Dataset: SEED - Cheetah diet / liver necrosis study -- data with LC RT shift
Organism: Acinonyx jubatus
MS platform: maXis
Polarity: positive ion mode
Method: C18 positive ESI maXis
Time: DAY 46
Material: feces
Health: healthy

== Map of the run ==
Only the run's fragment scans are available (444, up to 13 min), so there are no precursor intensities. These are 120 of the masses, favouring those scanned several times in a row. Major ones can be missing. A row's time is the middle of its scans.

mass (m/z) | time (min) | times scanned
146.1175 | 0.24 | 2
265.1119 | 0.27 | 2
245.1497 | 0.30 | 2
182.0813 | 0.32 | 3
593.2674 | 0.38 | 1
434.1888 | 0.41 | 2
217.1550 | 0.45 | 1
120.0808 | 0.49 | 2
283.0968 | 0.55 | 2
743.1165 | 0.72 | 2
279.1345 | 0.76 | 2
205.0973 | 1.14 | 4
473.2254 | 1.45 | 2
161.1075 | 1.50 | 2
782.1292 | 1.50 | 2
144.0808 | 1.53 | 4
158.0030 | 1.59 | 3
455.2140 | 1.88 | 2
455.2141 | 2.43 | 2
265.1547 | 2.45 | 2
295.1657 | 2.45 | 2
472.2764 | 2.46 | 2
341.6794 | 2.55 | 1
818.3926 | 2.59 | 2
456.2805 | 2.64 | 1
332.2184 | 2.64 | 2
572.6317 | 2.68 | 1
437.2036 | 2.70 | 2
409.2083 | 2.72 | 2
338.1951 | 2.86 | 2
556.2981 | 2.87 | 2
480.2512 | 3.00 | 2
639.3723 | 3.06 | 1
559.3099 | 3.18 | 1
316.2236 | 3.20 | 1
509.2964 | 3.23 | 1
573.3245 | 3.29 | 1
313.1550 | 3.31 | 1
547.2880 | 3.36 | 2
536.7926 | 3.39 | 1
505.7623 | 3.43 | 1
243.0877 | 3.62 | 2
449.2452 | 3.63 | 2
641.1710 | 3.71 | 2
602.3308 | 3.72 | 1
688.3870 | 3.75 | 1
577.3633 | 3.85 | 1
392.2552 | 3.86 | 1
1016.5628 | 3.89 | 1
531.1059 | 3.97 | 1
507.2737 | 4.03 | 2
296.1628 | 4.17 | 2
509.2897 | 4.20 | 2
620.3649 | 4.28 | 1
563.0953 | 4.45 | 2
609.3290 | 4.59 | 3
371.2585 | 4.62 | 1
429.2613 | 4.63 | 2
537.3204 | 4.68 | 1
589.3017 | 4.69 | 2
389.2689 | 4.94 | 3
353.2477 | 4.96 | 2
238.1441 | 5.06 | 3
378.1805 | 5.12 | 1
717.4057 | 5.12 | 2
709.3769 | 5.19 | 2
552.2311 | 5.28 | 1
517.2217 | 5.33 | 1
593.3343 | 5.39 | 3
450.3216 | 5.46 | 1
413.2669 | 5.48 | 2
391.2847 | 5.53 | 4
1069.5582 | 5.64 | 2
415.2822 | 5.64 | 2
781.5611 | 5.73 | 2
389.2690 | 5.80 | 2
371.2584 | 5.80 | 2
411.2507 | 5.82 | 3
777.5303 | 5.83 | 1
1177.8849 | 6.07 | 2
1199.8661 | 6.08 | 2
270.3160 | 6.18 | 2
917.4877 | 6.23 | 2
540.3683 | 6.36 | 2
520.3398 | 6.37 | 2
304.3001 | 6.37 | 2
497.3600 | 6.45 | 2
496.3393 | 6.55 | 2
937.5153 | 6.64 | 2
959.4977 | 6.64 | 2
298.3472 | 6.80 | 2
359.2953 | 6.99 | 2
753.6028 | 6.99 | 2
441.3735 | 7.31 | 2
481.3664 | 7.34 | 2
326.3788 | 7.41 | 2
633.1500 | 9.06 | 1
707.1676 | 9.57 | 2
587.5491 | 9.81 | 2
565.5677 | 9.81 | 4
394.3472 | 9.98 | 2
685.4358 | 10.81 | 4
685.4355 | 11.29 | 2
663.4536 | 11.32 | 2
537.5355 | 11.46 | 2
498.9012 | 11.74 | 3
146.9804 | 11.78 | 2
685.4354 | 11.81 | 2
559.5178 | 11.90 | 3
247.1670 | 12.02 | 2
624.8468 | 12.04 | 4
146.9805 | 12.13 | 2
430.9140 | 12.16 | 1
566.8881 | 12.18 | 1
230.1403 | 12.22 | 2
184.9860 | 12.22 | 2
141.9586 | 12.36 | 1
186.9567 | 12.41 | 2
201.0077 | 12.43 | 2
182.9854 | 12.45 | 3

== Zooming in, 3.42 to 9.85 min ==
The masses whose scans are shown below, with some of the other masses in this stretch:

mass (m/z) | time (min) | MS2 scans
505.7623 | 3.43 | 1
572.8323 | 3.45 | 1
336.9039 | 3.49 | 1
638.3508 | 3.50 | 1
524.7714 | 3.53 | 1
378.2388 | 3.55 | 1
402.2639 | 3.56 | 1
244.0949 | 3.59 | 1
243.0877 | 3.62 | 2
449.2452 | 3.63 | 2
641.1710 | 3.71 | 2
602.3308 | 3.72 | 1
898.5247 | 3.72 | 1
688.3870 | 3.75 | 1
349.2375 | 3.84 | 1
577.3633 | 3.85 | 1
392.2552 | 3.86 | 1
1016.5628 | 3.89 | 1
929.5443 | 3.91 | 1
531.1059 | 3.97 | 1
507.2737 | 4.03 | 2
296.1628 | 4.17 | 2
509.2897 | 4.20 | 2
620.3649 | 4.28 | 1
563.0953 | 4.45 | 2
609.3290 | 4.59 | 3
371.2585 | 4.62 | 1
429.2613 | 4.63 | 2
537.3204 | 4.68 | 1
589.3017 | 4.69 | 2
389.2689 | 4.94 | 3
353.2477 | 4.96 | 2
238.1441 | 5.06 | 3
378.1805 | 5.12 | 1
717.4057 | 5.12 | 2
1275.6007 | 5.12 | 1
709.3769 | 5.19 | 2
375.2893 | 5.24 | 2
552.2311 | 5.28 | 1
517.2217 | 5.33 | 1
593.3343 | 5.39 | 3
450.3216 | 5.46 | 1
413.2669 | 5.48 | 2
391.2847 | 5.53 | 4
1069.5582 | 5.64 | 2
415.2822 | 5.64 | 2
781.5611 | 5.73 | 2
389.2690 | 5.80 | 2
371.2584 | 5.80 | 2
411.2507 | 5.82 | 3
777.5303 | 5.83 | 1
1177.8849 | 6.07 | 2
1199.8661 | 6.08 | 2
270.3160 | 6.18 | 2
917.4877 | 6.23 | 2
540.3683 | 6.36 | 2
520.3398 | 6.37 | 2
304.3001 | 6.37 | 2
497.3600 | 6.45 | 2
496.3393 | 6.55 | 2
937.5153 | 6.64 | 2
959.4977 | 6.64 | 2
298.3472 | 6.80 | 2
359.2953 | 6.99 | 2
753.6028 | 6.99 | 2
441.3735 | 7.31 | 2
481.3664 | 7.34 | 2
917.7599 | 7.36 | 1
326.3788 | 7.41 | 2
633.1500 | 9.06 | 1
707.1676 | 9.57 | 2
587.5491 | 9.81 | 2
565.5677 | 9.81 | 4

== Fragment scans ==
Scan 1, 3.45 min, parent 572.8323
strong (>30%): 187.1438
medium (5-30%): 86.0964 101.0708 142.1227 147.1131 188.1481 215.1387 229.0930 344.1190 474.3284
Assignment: By mass alone: 147.1131 C6H15N2O2+, 142.1227 C8H16NO+, 101.0708 C4H9N2O+, 86.0964 C5H12N+. Often a marker: 86.0964 (leucine or isoleucine immonium); isomers are possible. No confident formula. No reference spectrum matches.

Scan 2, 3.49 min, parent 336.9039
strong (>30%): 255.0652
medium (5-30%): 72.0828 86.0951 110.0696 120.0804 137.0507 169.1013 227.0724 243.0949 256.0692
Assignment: By mass alone: 120.0804 C8H10N+. No confident formula. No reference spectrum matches.

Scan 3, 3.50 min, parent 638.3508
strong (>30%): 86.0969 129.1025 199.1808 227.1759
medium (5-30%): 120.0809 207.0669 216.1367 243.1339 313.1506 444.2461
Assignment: Likely formula C29H47N7O9 ([M+H]+, ion C29H48N7O9+). This scan alone may not settle the call. (p = 0.89).
Peak formulas, by exact mass: 86.0969 C5H12N+; 120.0809 C8H10N+; 129.1025 C6H13N2O+; 199.1808 C11H23N2O+; 207.0669 C12H7N4+; 227.1759 C12H23N2O2+; 243.1339 C11H19N2O4+; 444.2461 C19H34N5O7+
Ranked candidates for C29H47N7O9 [M+H]+: CCC(C)C(NC(=O)C1CCCN1C(=O)CNC(=O)C(NC(=O)C1CCCN1C(=O)C1CCCN1C(=O)CN)C(C)O)C(=O)O (in silico) (0.06); CC(C)CC(NC(=O)C1CCCN1C(=O)CNC(=O)C(NC(=O)C1CCCN1C(=O)C1CCCN1C(=O)CN)C(C)O)C(=O)O (in silico) (0.04); something else (0.90)

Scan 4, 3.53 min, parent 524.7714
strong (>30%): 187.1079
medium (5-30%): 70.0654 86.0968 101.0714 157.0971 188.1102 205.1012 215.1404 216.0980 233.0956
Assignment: By mass alone: 157.0971 C7H13N2O2+, 101.0714 C4H9N2O+, 86.0968 C5H12N+, 70.0654 C4H8N+. No confident formula. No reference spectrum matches.

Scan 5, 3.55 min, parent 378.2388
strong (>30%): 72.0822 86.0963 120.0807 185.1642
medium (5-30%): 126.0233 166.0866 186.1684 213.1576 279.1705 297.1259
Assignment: Likely formula C20H31N3O4 ([M+H]+, ion C20H32N3O4+). (p = 0.99). Likely class: Polypeptides.
Peak formulas, by exact mass: 86.0963 C5H12N+; 120.0807 C8H10N+; 166.0866 C9H12NO2+; 185.1642 C10H21N2O+; 279.1705 C15H23N2O3+
Ranked candidates for C20H31N3O4 [M+H]+: Val-Leu-Phe, CC(C)CC(NC(=O)C(N)C(C)C)C(=O)NC(Cc1ccccc1)C(=O)O (0.19); Val-Ile-Phe, CCC(C)C(NC(=O)C(N)C(C)C)C(=O)NC(Cc1ccccc1)C(=O)O (0.08); something else (0.73)

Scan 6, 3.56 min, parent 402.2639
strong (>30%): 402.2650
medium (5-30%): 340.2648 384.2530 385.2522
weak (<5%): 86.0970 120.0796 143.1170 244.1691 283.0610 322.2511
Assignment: Likely formula C24H35NO4 ([M+H]+, ion C24H36NO4+). (p = 0.84).
Peak formulas, by exact mass: 86.0970 C5H12N+; 244.1691 C16H22NO+; 322.2511 C20H34O3+•; 340.2648 C23H34NO+; 384.2530 C24H34NO3+; 402.2650 precursor

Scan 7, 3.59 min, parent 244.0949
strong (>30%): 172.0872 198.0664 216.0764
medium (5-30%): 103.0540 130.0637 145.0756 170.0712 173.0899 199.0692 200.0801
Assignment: By mass alone: 172.0872 C10H10N3+, 170.0712 C10H8N3+, 103.0540 C8H7+. No confident formula. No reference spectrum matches.

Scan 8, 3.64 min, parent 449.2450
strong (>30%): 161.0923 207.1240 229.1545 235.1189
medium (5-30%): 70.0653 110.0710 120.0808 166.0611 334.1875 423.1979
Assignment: Reads as magnesium adduct ion (MgC17H37N4O8+). (p = 0.81)

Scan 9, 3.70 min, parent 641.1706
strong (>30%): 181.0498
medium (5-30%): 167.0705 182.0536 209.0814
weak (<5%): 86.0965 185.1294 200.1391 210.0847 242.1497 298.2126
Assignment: Best ion formula, uncertain: C28H33O17+. (p = 0.67).
Peak formulas, by exact mass: 167.0705 C9H11O3+; 181.0498 C9H9O4+; 209.0814 C11H13O4+

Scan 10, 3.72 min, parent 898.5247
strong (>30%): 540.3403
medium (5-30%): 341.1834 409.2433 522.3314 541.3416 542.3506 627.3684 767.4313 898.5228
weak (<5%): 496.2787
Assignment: Best ion formula, uncertain: C41H72N9O13+. (p = 0.57).
Peak formulas, by exact mass: 341.1834 C16H21N8O+; 542.3506 C21H48N7O9+; 898.5228 precursor

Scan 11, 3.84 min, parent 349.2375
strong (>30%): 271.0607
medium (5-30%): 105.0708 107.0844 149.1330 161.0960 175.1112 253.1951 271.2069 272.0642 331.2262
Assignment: The ion is C21H33O4+. This scan alone may not settle the call. Some main peaks are unassigned, so the spectrum may be mixed.

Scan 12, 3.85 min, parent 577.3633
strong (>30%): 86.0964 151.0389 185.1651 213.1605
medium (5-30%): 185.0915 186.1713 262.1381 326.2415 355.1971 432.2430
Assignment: By mass alone: 86.0964 C5H12N+. Often a marker: 86.0964 (leucine or isoleucine immonium); isomers are possible. No confident formula. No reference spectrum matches.

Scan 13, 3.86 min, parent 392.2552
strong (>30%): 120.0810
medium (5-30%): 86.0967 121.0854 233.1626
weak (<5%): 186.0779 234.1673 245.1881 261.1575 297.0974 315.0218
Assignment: Tentatively Phe-Leu-Ile, CCC(C)C(NC(=O)C(CC(C)C)NC(=O)C(N)Cc1ccccc1)C(=O)O or a related isomer (C21H33N3O4, [M+H]+). (p = 0.52). Likely class: Polypeptides.
Peak formulas, by exact mass: 86.0967 C5H12N+; 120.0810 C8H10N+

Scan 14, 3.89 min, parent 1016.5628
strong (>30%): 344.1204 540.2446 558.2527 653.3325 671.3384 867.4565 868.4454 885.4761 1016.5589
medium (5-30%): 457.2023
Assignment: Best ion formula, uncertain: C44H78N11O16+. (p = 0.65).
Peak formulas, by exact mass: 653.3325 C21H49N8O15+; 867.4565 C38H63N10O13+; 885.4761 C34H67N11O16+•; 1016.5589 precursor

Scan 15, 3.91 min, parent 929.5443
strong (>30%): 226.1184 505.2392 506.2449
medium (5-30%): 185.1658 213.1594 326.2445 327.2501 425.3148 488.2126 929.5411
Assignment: Likely formula C45H72N10O11 ([M+H]+, ion C45H73N10O11+). (p = 0.72).
Peak formulas, by exact mass: 185.1658 C10H21N2O+; 213.1594 C11H21N2O2+; 226.1184 C10H16N3O3+; 326.2445 C17H32N3O3+; 425.3148 C23H37N8+; 929.5411 precursor

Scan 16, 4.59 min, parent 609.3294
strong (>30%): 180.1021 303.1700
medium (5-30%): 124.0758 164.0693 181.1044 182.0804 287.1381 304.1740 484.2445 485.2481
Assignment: Likely formula C33H44N4O7 ([M+H]+, ion C33H45N4O7+). (p = 0.86). Likely class: Tetrapyrroles and derivatives.
Peak formulas, by exact mass: 124.0758 C7H10NO+; 180.1021 C10H14NO2+; 182.0804 C9H12NO3+; 287.1381 C16H19N2O3+; 303.1700 C17H23N2O3+; 484.2445 C26H34N3O6+

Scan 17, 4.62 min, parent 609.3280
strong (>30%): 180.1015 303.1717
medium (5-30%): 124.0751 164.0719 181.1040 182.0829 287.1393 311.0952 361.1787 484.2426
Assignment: Likely formula C33H44N4O7 ([M+H]+, ion C33H45N4O7+). (p = 0.86). Likely class: Tetrapyrroles and derivatives.
Peak formulas, by exact mass: 124.0751 C7H10NO+; 180.1015 C10H14NO2+; 182.0829 C12H10N2+•; 287.1393 C16H19N2O3+; 484.2426 C26H34N3O6+

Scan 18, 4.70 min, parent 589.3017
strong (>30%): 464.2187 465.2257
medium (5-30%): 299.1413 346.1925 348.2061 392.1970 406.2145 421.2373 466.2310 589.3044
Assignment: Likely formula C33H40N4O6 ([M+H]+, ion C33H41N4O6+). (p = 0.86). Likely class: Tetrapyrroles and derivatives.
Peak formulas, by exact mass: 299.1413 C20H17N3+•; 346.1925 C22H24N3O+; 348.2061 C22H26N3O+; 392.1970 C23H26N3O3+; 464.2187 C26H30N3O5+; 589.3044 precursor
Ranked candidates for C33H40N4O6 [M+H]+: CC=C1C(=CC2=NC(=Cc3[nH]c(CC4NC(=O)C(CC)=C4C)c(C)c3CCC(=O)O)C(CCC(=O)O)=C2C)NC(=O)C1C (in silico) (0.13); something else (0.87)

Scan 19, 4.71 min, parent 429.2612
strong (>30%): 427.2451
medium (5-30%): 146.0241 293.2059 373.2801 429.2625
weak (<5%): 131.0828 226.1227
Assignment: The ion is C24H38NaO5+. This scan alone may not settle the call.

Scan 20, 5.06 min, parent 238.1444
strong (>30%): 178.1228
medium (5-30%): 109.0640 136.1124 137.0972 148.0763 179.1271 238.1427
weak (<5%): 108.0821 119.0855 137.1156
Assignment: Likely formula C13H19NO3 ([M+H]+, ion C13H20NO3+). (p = 0.86).
Peak formulas, by exact mass: 109.0640 C7H9O+; 119.0855 C9H11+; 136.1124 C9H14N+; 148.0763 C9H10NO+; 178.1228 C11H16NO+; 238.1427 precursor

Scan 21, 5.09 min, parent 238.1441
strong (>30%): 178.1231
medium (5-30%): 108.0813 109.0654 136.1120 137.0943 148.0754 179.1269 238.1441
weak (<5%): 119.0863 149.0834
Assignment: Likely formula C13H19NO3 ([M+H]+, ion C13H20NO3+). (p = 0.86).
Peak formulas, by exact mass: 108.0813 C7H10N+; 109.0654 C7H9O+; 119.0863 C9H11+; 136.1120 C9H14N+; 148.0754 C9H10NO+; 178.1231 C11H16NO+; 238.1441 precursor

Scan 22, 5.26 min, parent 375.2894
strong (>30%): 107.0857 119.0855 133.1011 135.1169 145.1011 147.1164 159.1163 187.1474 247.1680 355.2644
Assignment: The ion is C24H39O3+. (p = 0.99). Likely class: Steroids and steroid derivatives.
Peak formulas, by exact mass: 107.0857 C8H11+; 119.0855 C9H11+; 133.1011 C10H13+; 135.1169 C10H15+; 145.1011 C11H13+; 147.1164 C11H15+; 159.1163 C12H15+; 187.1474 C14H19+

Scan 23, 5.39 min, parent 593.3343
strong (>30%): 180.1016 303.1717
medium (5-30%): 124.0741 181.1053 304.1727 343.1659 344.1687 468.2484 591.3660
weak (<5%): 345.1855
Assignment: Tentatively Urobilinogen, CCC1=C(C)C(Cc2[nH]c(Cc3[nH]c(CC4NC(=O)C(C)=C4CC)c(C)c3CCC(=O)O)c(CCC(=O)O)c2C)NC1=O (C33H44N4O6, [M+H]+). (p = 0.64). Likely class: Tetrapyrroles and derivatives.
Peak formulas, by exact mass: 180.1016 C10H14NO2+; 343.1659 C19H23N2O4+; 344.1687 C14H24N4O6+•; 345.1855 C24H25O2+; 468.2484 C26H34N3O5+
Ranked candidates for C33H44N4O6 [M+H]+: Urobilinogen, CCC1=C(C)C(Cc2[nH]c(Cc3[nH]c(CC4NC(=O)C(C)=C4CC)c(C)c3CCC(=O)O)c(CCC(=O)O)c2C)NC1=O (0.64); CCC1=C(C)C(Cc2[nH]c(Cc3[nH]c(CC4NC(=O)C(CC)=C4C)c(C)c3CCC(=O)O)c(CCC(=O)O)c2C)NC1=O (0.06); something else (0.30)

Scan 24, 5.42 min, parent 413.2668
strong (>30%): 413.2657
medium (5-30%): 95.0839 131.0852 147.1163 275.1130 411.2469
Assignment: Best ion formula, uncertain: C24H38NaO4+. (p = 0.55).
Peak formulas, by exact mass: 131.0852 C10H11+; 147.1163 C11H15+; 413.2657 precursor

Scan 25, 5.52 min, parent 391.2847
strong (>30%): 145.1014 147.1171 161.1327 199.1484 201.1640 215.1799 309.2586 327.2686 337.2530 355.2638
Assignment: [M+H]+ of 12-Ketolithocholic acid (C24H38O4); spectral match. CC(CCC(=O)O)C1CCC2C3CCC4CC(O)CCC4(C)C3CC(=O)C12C. Class: Steroids and steroid derivatives.
Peak formulas, by exact mass: 145.1014 C11H13+; 147.1171 C11H15+; 161.1327 C12H17+; 199.1484 C15H19+; 201.1640 C15H21+; 215.1799 C16H23+; 309.2586 C23H33+; 327.2686 C23H35O+; 337.2530 C24H33O+; 355.2638 C24H35O2+

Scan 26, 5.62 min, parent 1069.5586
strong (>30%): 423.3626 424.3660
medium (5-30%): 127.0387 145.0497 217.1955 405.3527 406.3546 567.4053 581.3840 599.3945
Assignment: Likely Soyasaponin bg, CC1=C(O)C(=O)CC(OC2CC(C)(C)CC3C4=CCC5C6(C)CCC(OC7OC(C(=O)O)C(O)C(O)C7OC7OC(CO)C(O)C(O)C7OC7OC(C)C(O)C(O)C7O)C(C)(CO)C6CCC5(C)C4(C)CCC23C)O1 or a close isomer (C54H84O21, [M+H]+). (p = 0.72).
Peak formulas, by exact mass: 127.0387 C6H7O3+; 145.0497 C6H9O4+; 217.1955 C16H25+; 405.3527 C30H45+; 423.3626 C30H47O+; 599.3945 C36H55O7+

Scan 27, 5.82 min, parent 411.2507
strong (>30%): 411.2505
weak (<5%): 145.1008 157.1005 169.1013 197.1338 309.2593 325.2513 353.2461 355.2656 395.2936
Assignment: The ion is C24H36NaO4+.

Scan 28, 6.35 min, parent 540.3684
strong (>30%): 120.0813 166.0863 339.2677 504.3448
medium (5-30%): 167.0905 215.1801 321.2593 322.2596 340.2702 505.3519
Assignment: [M+H]+ of C33H49NO5, probably Phe-DCA, CC(CCC(=O)NC(Cc1ccccc1)C(=O)O)C1CCC2C3CCC4CC(O)CCC4(C)C3CC(O)C12C. (p = 0.72).
Peak formulas, by exact mass: 120.0813 C8H10N+ phenylalanine immonium; 166.0863 C9H12NO2+; 215.1801 C16H23+; 322.2596 C16H36NO5+; 339.2677 C24H35O+
Ranked candidates for C33H49NO5 [M+H]+: Phe-DCA, CC(CCC(=O)NC(Cc1ccccc1)C(=O)O)C1CCC2C3CCC4CC(O)CCC4(C)C3CC(O)C12C (0.72); Phenylalanine conjugated chenodeoxycholic acid, CC(CCC(=O)NC(Cc1ccccc1)C(=O)O)C1CCC2C3C(O)CC4CC(O)CCC4(C)C3CCC12C (0.04); something else (0.24)

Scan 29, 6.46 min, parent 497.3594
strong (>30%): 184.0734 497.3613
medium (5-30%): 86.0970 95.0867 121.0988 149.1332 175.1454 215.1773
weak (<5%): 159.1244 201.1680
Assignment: By mass alone: 159.1244 C6H15N4O+, 86.0970 C5H12N+. No confident formula. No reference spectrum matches.

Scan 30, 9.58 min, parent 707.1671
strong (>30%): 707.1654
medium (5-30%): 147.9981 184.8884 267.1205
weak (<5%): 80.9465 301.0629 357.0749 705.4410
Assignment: Reads as siloxane background ion. This scan alone may not settle the call. (p = 0.93)

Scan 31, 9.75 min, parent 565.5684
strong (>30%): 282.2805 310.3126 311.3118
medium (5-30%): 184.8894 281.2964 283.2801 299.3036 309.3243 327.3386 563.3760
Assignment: Best ion formula, uncertain: C36H73N2O2+. This spectrum alone may not be enough to confirm it.

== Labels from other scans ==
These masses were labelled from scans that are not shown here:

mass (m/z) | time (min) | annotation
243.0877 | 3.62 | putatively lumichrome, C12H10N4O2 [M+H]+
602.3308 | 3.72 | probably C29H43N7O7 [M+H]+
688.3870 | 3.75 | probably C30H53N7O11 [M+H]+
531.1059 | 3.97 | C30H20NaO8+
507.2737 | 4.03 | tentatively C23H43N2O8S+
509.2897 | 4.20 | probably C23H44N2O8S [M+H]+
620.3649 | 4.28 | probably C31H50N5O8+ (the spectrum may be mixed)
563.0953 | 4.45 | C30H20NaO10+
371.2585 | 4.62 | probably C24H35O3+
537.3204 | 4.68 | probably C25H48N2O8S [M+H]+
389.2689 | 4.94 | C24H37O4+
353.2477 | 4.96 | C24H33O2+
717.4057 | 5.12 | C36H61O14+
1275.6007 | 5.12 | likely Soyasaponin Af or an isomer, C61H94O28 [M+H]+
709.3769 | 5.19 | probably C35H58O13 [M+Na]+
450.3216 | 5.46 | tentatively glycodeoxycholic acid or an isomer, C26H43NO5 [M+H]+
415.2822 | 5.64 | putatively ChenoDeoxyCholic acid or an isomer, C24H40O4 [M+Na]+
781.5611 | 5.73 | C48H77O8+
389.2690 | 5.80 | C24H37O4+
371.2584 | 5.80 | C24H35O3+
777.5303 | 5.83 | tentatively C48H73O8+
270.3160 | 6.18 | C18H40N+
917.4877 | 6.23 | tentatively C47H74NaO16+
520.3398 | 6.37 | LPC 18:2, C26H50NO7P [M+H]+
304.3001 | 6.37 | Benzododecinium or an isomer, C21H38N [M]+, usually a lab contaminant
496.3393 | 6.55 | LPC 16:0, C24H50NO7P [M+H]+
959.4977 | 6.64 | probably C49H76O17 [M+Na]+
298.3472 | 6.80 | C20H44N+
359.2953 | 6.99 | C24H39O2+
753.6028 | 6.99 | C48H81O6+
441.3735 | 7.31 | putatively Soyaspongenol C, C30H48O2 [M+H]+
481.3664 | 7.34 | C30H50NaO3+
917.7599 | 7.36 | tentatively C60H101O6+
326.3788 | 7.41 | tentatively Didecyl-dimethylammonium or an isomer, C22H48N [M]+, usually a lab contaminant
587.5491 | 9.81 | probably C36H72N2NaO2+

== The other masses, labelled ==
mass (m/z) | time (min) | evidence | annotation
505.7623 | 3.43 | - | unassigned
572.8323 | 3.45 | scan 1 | unassigned
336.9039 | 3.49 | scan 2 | unassigned
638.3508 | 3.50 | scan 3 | probably C29H47N7O9 [M+H]+
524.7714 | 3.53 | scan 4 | unassigned
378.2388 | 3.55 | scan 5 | probably C20H31N3O4 [M+H]+
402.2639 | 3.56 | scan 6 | probably C24H35NO4 [M+H]+
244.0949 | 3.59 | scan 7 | unassigned
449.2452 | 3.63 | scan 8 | probably a magnesium adduct ion
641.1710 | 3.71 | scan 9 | tentatively C28H33O17+
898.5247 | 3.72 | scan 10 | tentatively C41H72N9O13+
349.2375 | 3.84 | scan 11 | probably C21H33O4+ (the spectrum may be mixed)
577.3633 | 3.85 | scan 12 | unassigned
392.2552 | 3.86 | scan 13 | tentatively Phe-Leu-Ile or an isomer, C21H33N3O4 [M+H]+
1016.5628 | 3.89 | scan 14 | tentatively C44H78N11O16+
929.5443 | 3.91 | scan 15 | probably C45H72N10O11 [M+H]+
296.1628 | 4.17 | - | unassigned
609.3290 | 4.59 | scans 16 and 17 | probably C33H44N4O7 [M+H]+
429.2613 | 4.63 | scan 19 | probably C24H38NaO5+
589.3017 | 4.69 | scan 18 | probably C33H40N4O6 [M+H]+
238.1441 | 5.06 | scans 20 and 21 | probably C13H19NO3 [M+H]+
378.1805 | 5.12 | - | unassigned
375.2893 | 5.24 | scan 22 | C24H39O3+
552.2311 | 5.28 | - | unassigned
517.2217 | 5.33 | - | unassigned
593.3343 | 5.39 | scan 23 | tentatively Urobilinogen, C33H44N4O6 [M+H]+
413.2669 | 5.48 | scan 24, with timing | probably [M+Na]+ of the molecule that gives 391.2847 (putatively 12-Ketolithocholic acid)
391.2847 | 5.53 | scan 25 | putatively 12-Ketolithocholic acid, C24H38O4 [M+H]+
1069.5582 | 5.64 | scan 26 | likely Soyasaponin bg or an isomer, C54H84O21 [M+H]+
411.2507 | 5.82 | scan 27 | probably C24H36NaO4+
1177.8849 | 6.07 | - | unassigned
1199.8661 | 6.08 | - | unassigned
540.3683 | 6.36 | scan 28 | likely Phe-DCA, C33H49NO5 [M+H]+
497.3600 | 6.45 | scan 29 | unassigned
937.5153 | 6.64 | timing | probably [M+H]+ of the molecule that gives 959.4977 (C49H76O17)
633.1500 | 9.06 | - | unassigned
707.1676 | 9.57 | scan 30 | probably a siloxane background ion
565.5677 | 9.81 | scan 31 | tentatively C36H73N2O2+

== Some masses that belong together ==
- At 5.53 min, 2 masses probably come from one molecule, putatively 12-Ketolithocholic acid (C24H38O4): 391.2847 [M+H]+ and 413.2669 [M+Na]+.
- At 6.64 min, 2 masses probably come from one molecule, C49H76O17: 959.4977 [M+Na]+ and 937.5153 [M+H]+.